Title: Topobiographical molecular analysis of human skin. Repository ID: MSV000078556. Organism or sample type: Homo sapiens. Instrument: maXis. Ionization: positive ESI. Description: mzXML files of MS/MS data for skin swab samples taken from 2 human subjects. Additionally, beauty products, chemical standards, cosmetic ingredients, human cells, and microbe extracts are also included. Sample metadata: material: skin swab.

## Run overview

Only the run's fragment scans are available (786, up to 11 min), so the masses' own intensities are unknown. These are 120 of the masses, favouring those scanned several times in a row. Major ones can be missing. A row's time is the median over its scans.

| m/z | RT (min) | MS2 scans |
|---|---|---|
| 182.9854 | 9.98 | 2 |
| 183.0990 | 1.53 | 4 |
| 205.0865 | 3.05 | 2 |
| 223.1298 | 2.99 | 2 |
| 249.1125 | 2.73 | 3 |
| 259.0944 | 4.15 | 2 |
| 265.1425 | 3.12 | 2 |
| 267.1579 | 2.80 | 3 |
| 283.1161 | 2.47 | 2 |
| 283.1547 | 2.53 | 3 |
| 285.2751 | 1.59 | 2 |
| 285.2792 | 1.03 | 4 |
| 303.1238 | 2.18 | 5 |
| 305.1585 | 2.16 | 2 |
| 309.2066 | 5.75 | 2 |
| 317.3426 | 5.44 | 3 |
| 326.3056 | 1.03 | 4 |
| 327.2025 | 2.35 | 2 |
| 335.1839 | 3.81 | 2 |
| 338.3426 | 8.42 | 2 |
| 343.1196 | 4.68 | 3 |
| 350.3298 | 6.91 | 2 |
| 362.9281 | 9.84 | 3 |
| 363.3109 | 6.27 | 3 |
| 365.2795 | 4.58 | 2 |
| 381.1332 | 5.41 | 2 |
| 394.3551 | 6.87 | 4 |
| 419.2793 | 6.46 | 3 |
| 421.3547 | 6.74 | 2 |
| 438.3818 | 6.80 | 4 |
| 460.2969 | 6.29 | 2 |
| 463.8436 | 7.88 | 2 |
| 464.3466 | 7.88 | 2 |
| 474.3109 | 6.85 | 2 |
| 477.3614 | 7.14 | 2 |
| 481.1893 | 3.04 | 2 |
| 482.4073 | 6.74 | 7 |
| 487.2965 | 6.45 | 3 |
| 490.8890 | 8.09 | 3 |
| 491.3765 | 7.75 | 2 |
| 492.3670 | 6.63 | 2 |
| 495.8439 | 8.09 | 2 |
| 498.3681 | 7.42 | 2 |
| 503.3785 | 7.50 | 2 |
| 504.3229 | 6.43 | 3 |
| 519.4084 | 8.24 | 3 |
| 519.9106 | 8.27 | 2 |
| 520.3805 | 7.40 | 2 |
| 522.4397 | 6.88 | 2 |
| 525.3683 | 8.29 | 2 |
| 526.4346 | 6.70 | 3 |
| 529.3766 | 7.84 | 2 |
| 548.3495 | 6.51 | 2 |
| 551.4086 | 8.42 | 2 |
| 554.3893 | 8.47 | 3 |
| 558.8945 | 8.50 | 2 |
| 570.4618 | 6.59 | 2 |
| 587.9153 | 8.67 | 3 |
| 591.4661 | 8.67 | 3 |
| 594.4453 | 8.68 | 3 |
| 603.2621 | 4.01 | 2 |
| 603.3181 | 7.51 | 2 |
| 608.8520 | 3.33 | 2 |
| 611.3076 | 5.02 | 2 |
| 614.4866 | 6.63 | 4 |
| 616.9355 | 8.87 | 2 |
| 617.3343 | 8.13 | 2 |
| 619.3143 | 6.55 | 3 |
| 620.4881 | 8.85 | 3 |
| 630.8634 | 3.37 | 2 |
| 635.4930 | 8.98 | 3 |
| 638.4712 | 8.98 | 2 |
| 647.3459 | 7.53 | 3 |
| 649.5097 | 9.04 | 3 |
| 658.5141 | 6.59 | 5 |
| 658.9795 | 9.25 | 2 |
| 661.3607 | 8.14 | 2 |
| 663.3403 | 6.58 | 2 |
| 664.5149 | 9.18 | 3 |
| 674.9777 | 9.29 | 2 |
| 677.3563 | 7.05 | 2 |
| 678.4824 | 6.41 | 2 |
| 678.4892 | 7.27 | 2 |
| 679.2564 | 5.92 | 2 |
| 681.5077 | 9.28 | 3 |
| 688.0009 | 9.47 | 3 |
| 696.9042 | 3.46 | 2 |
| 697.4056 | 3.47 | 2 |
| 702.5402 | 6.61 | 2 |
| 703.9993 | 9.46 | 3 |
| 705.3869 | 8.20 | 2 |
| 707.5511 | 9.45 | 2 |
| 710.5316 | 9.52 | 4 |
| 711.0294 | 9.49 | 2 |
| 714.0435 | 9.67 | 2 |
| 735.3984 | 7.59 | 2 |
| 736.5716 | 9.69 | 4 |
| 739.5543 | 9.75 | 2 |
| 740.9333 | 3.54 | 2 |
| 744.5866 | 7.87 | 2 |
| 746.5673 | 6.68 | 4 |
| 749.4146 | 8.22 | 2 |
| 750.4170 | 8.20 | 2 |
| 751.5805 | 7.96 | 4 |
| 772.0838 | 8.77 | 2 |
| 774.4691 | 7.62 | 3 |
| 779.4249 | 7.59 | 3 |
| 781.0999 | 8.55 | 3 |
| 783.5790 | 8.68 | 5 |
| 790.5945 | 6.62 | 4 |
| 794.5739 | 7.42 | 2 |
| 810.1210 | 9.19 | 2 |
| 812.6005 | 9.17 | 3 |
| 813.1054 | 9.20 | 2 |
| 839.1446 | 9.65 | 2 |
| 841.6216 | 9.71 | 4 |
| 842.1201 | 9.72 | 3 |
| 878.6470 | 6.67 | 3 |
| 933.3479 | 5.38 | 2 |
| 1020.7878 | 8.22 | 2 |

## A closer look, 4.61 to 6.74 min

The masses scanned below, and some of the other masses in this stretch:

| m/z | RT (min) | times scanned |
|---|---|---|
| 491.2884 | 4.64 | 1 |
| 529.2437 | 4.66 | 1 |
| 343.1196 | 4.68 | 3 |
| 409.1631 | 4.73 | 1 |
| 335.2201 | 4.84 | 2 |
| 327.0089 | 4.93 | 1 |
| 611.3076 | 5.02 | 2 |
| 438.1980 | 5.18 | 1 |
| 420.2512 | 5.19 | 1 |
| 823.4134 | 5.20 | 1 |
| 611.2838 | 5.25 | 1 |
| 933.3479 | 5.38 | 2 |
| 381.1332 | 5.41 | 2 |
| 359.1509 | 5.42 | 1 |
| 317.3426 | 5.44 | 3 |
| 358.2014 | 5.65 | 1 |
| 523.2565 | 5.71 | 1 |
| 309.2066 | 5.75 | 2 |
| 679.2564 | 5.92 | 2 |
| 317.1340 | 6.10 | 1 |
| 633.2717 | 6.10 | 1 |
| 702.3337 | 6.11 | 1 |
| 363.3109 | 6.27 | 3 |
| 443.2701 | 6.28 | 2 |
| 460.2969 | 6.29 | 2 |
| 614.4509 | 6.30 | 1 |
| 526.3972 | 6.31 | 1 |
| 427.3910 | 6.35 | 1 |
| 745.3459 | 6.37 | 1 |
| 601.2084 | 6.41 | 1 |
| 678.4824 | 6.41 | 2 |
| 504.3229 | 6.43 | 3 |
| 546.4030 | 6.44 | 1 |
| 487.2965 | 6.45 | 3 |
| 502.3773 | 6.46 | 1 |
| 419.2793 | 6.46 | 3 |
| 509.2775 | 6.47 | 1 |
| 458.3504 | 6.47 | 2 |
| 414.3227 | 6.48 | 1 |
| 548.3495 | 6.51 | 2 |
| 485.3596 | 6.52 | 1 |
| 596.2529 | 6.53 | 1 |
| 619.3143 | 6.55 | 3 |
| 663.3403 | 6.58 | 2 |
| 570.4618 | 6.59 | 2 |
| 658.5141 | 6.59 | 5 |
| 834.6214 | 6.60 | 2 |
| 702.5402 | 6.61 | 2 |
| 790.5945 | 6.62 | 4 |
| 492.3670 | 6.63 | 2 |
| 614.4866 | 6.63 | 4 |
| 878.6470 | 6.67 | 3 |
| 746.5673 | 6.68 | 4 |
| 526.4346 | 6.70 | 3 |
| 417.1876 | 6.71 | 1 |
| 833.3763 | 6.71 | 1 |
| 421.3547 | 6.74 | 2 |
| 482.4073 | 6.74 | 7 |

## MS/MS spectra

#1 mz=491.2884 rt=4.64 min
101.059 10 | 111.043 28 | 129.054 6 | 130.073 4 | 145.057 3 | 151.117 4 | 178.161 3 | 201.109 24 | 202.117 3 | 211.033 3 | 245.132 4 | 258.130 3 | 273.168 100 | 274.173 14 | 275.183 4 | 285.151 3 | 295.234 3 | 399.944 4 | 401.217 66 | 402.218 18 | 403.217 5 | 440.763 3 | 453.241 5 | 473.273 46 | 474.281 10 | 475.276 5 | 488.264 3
[M+H]+ of C24H42O10; best candidate, uncertain: O=C(CCCCC(=O)OCCCCOC(=O)CCCCC(=O)OCCCCO)OCCCCO. Class: Carboxylic acids and derivatives.
Candidates for C24H42O10 [M+H]+, with the chance of each:
O=C(CCCCC(=O)OCCCCOC(=O)CCCCC(=O)OCCCCO)OCCCCO, p=0.62
none of these, p=0.38
Fragment ions:
101.059 C5H9O2+
111.043 C6H7O2+
129.054 C6H9O3+
201.109 C10H17O4+
245.132 C19H17+
273.168 C14H25O5+
401.217 C20H33O8+ (C4H10O2 lost)
473.273 C24H41O9+ (H2O lost)

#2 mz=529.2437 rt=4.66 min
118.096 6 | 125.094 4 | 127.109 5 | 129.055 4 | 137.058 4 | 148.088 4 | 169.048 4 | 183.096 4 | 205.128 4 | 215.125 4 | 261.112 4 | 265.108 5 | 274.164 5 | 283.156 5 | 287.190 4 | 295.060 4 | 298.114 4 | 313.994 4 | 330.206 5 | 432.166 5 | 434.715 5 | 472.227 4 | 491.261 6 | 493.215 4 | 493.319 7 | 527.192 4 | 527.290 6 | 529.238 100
Comes out with scan 1, and the two masses fit one molecule, C24H42O10, as [M+H]+ there and [M+K]+ here. So this ion is probably C24H42KO10+.

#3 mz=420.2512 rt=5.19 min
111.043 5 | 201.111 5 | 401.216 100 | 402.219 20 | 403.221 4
Ion formula probably C18H40NNaO6P+. This ion alone may not settle the call. Some main peaks are unassigned, so the spectrum may be mixed.

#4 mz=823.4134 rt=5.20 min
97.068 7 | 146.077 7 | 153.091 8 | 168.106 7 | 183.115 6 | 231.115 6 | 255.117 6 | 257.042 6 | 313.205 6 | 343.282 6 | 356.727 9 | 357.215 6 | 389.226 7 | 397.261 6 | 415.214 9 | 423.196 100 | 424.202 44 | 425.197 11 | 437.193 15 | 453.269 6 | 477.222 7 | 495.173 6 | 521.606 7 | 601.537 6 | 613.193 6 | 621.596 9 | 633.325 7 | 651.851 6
[2M+Na]+ of C20H32O8; a weak lead is (AA-BD)2 cylic, O=C1CCCCC(=O)OCCCCOC(=O)CCCCC(=O)OCCCCO1 or something close to it. This ion alone may not settle the call.
Fragment ions:
153.091 C9H13O2+
343.282 C20H39O4+
397.261 C22H37O6+
453.269 C21H41O10+
495.173 C20H31O14+

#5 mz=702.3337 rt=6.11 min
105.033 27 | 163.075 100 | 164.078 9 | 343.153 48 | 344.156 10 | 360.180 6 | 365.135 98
Ion formula probably C40H48NO10+. This ion alone may not settle the call.
Fragment ions:
105.033 C7H5O+
163.075 C10H11O2+
343.153 C20H23O5+
360.180 C20H26NO5+
365.135 C22H21O5+

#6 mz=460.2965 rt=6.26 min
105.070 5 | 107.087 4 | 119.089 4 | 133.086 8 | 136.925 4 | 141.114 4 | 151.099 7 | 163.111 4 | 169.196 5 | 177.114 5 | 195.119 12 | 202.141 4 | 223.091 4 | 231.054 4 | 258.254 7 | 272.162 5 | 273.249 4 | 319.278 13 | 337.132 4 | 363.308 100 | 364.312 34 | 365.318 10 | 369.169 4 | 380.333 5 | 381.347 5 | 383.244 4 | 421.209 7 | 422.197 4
[M+NH4]+ of C20H42O8S; a weak lead is CCCCCCCCCCCCOCCOCCOCCOCCOS(=O)(=O)O or something close to it. A better scan would help confirm this.
Fragment ions:
105.070 C8H9+
119.089 C6H15S+
133.086 C6H13O3+
163.111 C11H15O+
169.196 C12H25+
363.308 C20H43O5+ (H3NO3S lost)

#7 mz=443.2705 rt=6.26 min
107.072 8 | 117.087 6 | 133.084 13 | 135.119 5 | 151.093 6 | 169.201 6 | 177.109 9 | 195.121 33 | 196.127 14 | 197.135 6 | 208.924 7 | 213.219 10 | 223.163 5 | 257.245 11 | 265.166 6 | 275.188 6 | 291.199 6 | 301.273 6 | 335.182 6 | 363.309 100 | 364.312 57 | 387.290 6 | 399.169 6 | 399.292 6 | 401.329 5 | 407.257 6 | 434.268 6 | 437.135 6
Comes out with scan 6, and the two masses fit one molecule, C20H42O8S, as [M+NH4]+ there and [M+H]+ here. [M+H]+ of C20H42O8S; a weak lead is CCCCCCCCCCCCOCCOCCOCCOCCOS(=O)(=O)O or something close to it.
Fragment ions:
133.084 C6H13O3+
197.135 C12H21S+
213.219 C14H29O+
257.245 C16H33O2+
265.166 C12H25O6+
291.199 C15H31O3S+
301.273 C18H37O3+
363.309 C20H43O5+ (SO3 lost)
407.257 C20H39O8+

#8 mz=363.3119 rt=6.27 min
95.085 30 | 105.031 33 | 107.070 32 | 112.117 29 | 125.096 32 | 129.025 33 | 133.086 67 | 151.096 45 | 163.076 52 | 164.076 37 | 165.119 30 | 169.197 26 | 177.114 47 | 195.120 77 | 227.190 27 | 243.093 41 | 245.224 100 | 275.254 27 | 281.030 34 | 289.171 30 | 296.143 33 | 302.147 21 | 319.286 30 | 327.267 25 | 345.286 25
[M+H]+ of C20H42O5; a weak lead is 3,6,9,12-Tetraoxatetracosan-1-ol, CCCCCCCCCCCCOCCOCCOCCOCCO or something close to it.

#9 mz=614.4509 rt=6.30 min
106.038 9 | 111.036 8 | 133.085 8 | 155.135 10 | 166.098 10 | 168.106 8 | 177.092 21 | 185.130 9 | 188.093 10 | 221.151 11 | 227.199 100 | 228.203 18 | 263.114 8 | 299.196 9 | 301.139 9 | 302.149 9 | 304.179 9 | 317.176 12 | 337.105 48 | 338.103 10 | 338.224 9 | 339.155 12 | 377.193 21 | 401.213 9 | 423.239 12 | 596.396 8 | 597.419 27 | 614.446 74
[M+NH4]+ of C30H60O11; probably CCCCCCCCCCCC(=O)OCCOCCOCCOCCOCCOCCOCCOCCOCCO or a near isomer.

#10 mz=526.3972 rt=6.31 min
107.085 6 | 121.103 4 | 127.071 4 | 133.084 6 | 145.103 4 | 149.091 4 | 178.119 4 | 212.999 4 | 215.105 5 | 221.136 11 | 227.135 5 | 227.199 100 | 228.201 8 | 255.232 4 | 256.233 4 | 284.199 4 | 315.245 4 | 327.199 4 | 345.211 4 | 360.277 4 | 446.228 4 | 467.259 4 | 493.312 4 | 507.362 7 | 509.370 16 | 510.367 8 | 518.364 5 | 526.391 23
[M+NH4]+ of C26H52O9; a weak lead is CCCCCCCCCCCC(=O)OCCOCCOCCOCCOCCOCCOCCO or something close to it. A better scan would help confirm this.
Fragment ions:
107.085 C8H11+
133.084 C6H13O3+
215.105 C14H15O2+
221.136 C10H21O5+
227.199 C14H27O2+
255.232 C16H31O2+
509.370 C26H53O9+ (NH3 lost)
526.391 C26H56NO9+ precursor

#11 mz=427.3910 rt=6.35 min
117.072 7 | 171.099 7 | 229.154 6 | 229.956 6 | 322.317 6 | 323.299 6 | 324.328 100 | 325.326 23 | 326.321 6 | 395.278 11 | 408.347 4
The ion is C25H51N2O3+. A better scan would help confirm this.

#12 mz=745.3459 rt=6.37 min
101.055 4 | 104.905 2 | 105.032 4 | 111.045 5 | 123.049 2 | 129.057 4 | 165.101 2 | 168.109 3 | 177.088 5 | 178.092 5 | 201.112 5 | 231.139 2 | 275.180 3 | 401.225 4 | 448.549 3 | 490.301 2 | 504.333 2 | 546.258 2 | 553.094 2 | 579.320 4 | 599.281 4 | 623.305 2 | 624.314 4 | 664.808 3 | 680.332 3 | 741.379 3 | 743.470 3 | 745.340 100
C37H54NaO14+; most likely C37H54O14 as [M+Na]+. No structure assigned. This ion alone may not settle the call.
Fragment ions:
111.045 C6H7O2+
201.112 C10H17O4+
231.139 C15H19O2+
275.180 C21H23+
579.320 C33H48NaO7+
745.340 C37H54NaO14+ precursor

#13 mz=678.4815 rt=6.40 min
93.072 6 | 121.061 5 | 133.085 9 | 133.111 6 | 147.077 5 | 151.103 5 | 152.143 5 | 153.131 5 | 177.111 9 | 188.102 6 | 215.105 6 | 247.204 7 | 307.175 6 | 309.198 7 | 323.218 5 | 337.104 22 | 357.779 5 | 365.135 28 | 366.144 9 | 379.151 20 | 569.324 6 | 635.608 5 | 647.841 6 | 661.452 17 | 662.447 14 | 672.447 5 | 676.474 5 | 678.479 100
Ion formula probably C35H68NO11+. A better scan would help confirm this.

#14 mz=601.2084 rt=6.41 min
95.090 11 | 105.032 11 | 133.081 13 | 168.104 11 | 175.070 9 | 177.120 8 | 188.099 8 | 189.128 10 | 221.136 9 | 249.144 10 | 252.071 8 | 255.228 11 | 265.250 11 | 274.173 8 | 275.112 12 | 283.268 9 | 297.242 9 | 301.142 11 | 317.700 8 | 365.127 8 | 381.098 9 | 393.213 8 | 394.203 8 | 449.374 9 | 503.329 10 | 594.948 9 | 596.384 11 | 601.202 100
Ion formula probably C32H34NaO10+. This ion alone may not settle the call.

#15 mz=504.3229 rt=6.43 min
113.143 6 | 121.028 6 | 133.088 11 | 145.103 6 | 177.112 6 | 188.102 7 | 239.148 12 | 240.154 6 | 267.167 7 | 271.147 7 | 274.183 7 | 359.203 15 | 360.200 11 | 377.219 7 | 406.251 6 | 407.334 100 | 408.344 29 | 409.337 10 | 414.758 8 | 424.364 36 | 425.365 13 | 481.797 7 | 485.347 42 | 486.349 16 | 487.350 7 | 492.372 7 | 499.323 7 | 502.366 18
Ion formula probably C22H50NO9S+. A better scan would help confirm this.

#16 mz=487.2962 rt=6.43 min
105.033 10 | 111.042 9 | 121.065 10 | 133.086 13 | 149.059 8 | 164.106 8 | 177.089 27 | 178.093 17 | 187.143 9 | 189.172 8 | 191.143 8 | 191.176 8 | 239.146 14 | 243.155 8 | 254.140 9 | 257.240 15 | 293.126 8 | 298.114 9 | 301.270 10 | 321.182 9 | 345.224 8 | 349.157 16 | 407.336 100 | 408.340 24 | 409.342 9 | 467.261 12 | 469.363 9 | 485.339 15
[M+H]+ of C22H46O9S; a weak lead is C12-alkyl-5-ethoxy-sulfate, CCCCCCCCCCCCOCCOCCOCCOCCOCCOS(=O)(=O)O or something close to it. Class: Organic sulfuric acids and derivatives. A better scan would help confirm this.
Fragment ions:
105.033 C7H5O+
111.042 C6H7O2+
121.065 C8H9O+
133.086 C6H13O3+
149.059 C9H9O2+
177.089 C11H13O2+
191.176 C14H23+
243.155 C13H23O4+
301.270 C18H37O3+
407.336 C22H47O6+ (SO3 lost)

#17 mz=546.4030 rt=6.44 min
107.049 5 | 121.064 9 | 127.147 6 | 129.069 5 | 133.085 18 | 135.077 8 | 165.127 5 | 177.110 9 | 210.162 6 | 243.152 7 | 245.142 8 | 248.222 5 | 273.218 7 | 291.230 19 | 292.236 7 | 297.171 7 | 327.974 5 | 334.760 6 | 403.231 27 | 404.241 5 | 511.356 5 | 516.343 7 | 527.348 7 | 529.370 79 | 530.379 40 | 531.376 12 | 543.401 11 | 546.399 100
C29H56NO8+; most likely C29H52O8 as [M+NH4]+. No structure assigned. A better scan would help confirm this.
Fragment ions:
107.049 C7H7O+
121.064 C8H9O+
127.147 C9H19+
129.069 C10H9+
165.127 C11H17O+
248.222 C13H30NO3+
273.218 C19H29O+
291.230 C19H31O2+
403.231 C20H35O8+
511.356 C29H51O7+ (H2O + NH3 lost)
529.370 C29H53O8+ (NH3 lost)
546.399 C29H56NO8+ precursor

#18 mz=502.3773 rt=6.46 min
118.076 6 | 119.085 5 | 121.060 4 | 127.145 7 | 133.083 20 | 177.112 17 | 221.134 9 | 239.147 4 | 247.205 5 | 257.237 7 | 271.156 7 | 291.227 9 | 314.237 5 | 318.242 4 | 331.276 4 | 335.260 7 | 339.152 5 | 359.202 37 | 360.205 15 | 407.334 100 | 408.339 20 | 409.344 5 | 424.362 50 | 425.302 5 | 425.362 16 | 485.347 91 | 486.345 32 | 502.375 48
Ion formula probably C27H52NO7+. A better scan would help confirm this.
Fragment ions:
119.085 C9H11+
239.147 C10H23O6+
247.205 C17H27O+
359.202 C18H31O7+
407.334 C22H47O6+ (C5H5NO lost)
425.362 C26H49O4+ (CH3NO3 lost)
485.347 C27H49O7+ (NH3 lost)
486.345 C26H48NO7+ (CH4 lost)
502.375 C27H52NO7+ precursor

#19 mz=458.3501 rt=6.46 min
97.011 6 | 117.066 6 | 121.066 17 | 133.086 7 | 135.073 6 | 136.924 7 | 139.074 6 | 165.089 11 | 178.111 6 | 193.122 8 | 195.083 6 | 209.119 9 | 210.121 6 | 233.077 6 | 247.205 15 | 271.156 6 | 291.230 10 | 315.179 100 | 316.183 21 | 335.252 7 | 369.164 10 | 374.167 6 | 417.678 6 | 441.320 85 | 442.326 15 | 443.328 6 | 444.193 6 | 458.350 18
[M+NH4]+ of C25H44O6; a weak lead is CCCCCCC(C)(C)c1ccc(OCCOCCOCCOCCOCCO)cc1 or something close to it. Class: Benzene and substituted derivatives.
Candidates for C25H44O6 [M+NH4]+, with the chance of each:
CCCCCCC(C)(C)c1ccc(OCCOCCOCCOCCOCCO)cc1, p=0.42
CCCCCCCCCc1ccc(OCCOCCOCCOCCOCCO)cc1, p=0.06
CCCCCC(C)(CC)c1ccc(OCCOCCOCCOCCOCCO)cc1, p=0.04
none of these, p=0.48
Fragment ions:
139.074 C8H11O2+
165.089 C10H13O2+
193.122 C12H17O2+
195.083 C7H15O6+
247.205 C17H27O+
315.179 C16H27O6+
441.320 C25H45O6+ (NH3 lost)
458.350 C25H48NO6+ precursor

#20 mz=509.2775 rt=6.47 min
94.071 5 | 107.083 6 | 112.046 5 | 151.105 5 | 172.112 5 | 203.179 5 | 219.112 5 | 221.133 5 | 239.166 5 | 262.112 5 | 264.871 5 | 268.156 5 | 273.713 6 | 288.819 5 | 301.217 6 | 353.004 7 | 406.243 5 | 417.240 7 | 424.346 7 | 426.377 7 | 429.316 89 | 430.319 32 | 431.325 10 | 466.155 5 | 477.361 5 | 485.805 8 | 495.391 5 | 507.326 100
Elutes with scan 16, and the two masses fit one molecule, C22H46O9S, as [M+H]+ there and [M+Na]+ here. So this ion is probably C22H46NaO9S+.

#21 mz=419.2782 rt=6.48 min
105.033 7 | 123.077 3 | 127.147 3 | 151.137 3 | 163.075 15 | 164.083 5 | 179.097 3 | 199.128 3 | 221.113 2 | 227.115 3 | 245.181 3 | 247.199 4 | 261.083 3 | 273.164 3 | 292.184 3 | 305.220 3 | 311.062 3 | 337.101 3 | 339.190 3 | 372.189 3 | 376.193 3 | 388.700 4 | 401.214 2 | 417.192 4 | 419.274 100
Ion formula probably C23H40NaO5+. This ion alone may not settle the call.
Fragment ions:
105.033 C7H5O+
123.077 C6H12NaO+
127.147 C9H19+
163.075 C10H11O2+
199.128 C9H20NaO3+
221.113 C11H18NaO3+
247.199 C15H28NaO+
273.164 C12H26NaO5+
419.274 C23H40NaO5+ precursor

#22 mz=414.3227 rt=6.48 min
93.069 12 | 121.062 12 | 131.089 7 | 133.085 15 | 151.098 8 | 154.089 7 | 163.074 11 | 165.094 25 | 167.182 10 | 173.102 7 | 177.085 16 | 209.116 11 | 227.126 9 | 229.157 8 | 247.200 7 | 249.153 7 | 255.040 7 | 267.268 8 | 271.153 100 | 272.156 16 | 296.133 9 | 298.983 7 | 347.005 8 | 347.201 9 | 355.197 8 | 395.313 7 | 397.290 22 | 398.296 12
Ion formula probably C23H44NO5+.
Fragment ions:
93.069 C7H9+
163.074 C10H11O2+
209.116 C12H17O3+
227.126 C12H19O4+
267.268 C18H35O+
271.153 C14H23O5+
397.290 C23H41O5+ (NH3 lost)

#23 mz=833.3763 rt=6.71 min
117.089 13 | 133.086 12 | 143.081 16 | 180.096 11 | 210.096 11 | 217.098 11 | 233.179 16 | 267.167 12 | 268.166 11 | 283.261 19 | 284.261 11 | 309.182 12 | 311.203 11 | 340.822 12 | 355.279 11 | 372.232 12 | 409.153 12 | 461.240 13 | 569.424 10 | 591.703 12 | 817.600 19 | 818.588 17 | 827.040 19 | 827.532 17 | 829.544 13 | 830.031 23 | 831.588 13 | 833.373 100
Ion formula probably C41H62KO15+. This ion alone may not settle the call.

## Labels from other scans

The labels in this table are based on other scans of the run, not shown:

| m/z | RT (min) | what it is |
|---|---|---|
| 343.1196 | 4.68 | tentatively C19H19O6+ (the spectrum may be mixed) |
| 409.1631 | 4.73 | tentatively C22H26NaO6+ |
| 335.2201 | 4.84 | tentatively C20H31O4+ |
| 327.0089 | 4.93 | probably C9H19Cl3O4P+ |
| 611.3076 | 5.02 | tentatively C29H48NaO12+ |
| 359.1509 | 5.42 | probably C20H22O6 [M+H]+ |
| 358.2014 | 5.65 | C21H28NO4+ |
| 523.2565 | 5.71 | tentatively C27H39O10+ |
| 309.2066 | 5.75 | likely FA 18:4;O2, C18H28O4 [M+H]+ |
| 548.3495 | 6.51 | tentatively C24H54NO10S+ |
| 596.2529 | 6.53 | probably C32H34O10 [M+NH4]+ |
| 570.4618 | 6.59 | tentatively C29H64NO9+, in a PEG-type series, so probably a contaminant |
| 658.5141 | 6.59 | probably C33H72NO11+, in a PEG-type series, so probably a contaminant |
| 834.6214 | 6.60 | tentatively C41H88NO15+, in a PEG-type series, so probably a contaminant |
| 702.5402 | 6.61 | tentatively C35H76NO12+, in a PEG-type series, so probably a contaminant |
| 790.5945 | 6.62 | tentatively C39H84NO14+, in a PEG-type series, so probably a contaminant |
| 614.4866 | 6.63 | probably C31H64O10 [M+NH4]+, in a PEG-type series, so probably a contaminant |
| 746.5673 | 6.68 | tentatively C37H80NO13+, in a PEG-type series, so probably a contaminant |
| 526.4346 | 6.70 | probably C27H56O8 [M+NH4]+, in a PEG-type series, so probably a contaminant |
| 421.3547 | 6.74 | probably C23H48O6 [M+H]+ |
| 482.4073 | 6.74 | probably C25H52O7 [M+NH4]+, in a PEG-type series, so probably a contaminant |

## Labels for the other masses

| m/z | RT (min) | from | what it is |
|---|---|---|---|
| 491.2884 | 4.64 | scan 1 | tentatively O=C(CCCCC(=O)OCCCCOC(=O)CCCCC(=O)OCCCCO)OCCCCO, C24H42O10 [M+H]+, usually a lab contaminant |
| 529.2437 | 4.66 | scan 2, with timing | probably [M+K]+ of the molecule that gives 491.2884 (C24H42O10), usually a lab contaminant |
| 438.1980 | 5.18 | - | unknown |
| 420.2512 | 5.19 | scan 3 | tentatively C18H40NNaO6P+ (the spectrum may be mixed) |
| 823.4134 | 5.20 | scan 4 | tentatively (AA-BD)2 cylic or an isomer, C20H32O8 [2M+Na]+, usually a lab contaminant |
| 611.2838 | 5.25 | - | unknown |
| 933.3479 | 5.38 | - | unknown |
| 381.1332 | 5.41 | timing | probably [M+Na]+ of the molecule that gives 359.1509 (C20H22O6) |
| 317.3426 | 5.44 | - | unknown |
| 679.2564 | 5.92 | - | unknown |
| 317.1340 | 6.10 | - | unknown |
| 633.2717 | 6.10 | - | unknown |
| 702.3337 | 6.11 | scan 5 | tentatively C40H48NO10+ |
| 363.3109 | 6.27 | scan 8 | tentatively 3,6,9,12-Tetraoxatetracosan-1-ol or an isomer, C20H42O5 [M+H]+, usually a lab contaminant |
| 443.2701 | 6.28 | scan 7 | tentatively CCCCCCCCCCCCOCCOCCOCCOCCOS(=O)(=O)O or an isomer, C20H42O8S [M+H]+, usually a lab contaminant |
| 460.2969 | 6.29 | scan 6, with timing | probably [M+NH4]+ of the molecule that gives 443.2701 (tentatively CCCCCCCCCCCCOCCOCCOCCOCCOS(=O)(=O)O or an isomer), usually a lab contaminant |
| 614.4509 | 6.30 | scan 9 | likely CCCCCCCCCCCC(=O)OCCOCCOCCOCCOCCOCCOCCOCCOCCO or an isomer, C30H60O11 [M+NH4]+, usually a lab contaminant |
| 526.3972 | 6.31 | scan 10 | tentatively CCCCCCCCCCCC(=O)OCCOCCOCCOCCOCCOCCOCCO or an isomer, C26H52O9 [M+NH4]+, usually a lab contaminant |
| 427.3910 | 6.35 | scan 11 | probably C25H51N2O3+ |
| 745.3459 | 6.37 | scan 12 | probably C37H54O14 [M+Na]+ |
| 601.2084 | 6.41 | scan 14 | tentatively C32H34NaO10+ |
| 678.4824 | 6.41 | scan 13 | tentatively C35H68NO11+ |
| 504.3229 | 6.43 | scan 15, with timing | probably [M+NH4]+ of the molecule that gives 487.2965 (tentatively C12-alkyl-5-ethoxy-sulfate or an isomer), usually a lab contaminant |
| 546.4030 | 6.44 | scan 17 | probably C29H52O8 [M+NH4]+ |
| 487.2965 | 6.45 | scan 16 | tentatively C12-alkyl-5-ethoxy-sulfate or an isomer, C22H46O9S [M+H]+, usually a lab contaminant |
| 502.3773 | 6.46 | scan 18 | tentatively C27H52NO7+ |
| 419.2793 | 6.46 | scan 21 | tentatively C23H40NaO5+ |
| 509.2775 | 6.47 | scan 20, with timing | probably [M+Na]+ of the molecule that gives 487.2965 (tentatively C12-alkyl-5-ethoxy-sulfate or an isomer), usually a lab contaminant |
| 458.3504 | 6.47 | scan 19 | tentatively CCCCCCC(C)(C)c1ccc(OCCOCCOCCOCCOCCO)cc1 or an isomer, C25H44O6 [M+NH4]+, usually a lab contaminant |
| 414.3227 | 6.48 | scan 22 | tentatively C23H44NO5+ |
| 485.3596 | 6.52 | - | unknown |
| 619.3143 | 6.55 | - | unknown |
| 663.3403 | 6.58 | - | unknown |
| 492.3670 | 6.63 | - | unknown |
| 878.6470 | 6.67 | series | probably a PEG-type polymer or detergent, in a series with steps of C2H4O |
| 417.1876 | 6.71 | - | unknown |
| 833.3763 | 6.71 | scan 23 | tentatively C41H62KO15+ |

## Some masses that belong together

- At 4.64 min, 2 masses probably come from one molecule, tentatively O=C(CCCCC(=O)OCCCCOC(=O)CCCCC(=O)OCCCCO)OCCCCO (C24H42O10), usually a lab contaminant: 491.2884 [M+H]+ and 529.2437 [M+K]+.
- At 5.42 min, 2 masses probably come from one molecule, C20H22O6: 359.1509 [M+H]+ and 381.1332 [M+Na]+.
- At 6.28 min, 2 masses probably come from one molecule, tentatively CCCCCCCCCCCCOCCOCCOCCOCCOS(=O)(=O)O or an isomer (C20H42O8S), usually a lab contaminant: 443.2701 [M+H]+ and 460.2969 [M+NH4]+.
- At 6.45 min, 3 masses probably come from one molecule, tentatively C12-alkyl-5-ethoxy-sulfate or an isomer (C22H46O9S), usually a lab contaminant: 487.2965 [M+H]+, 509.2775 [M+Na]+ and 504.3229 [M+NH4]+.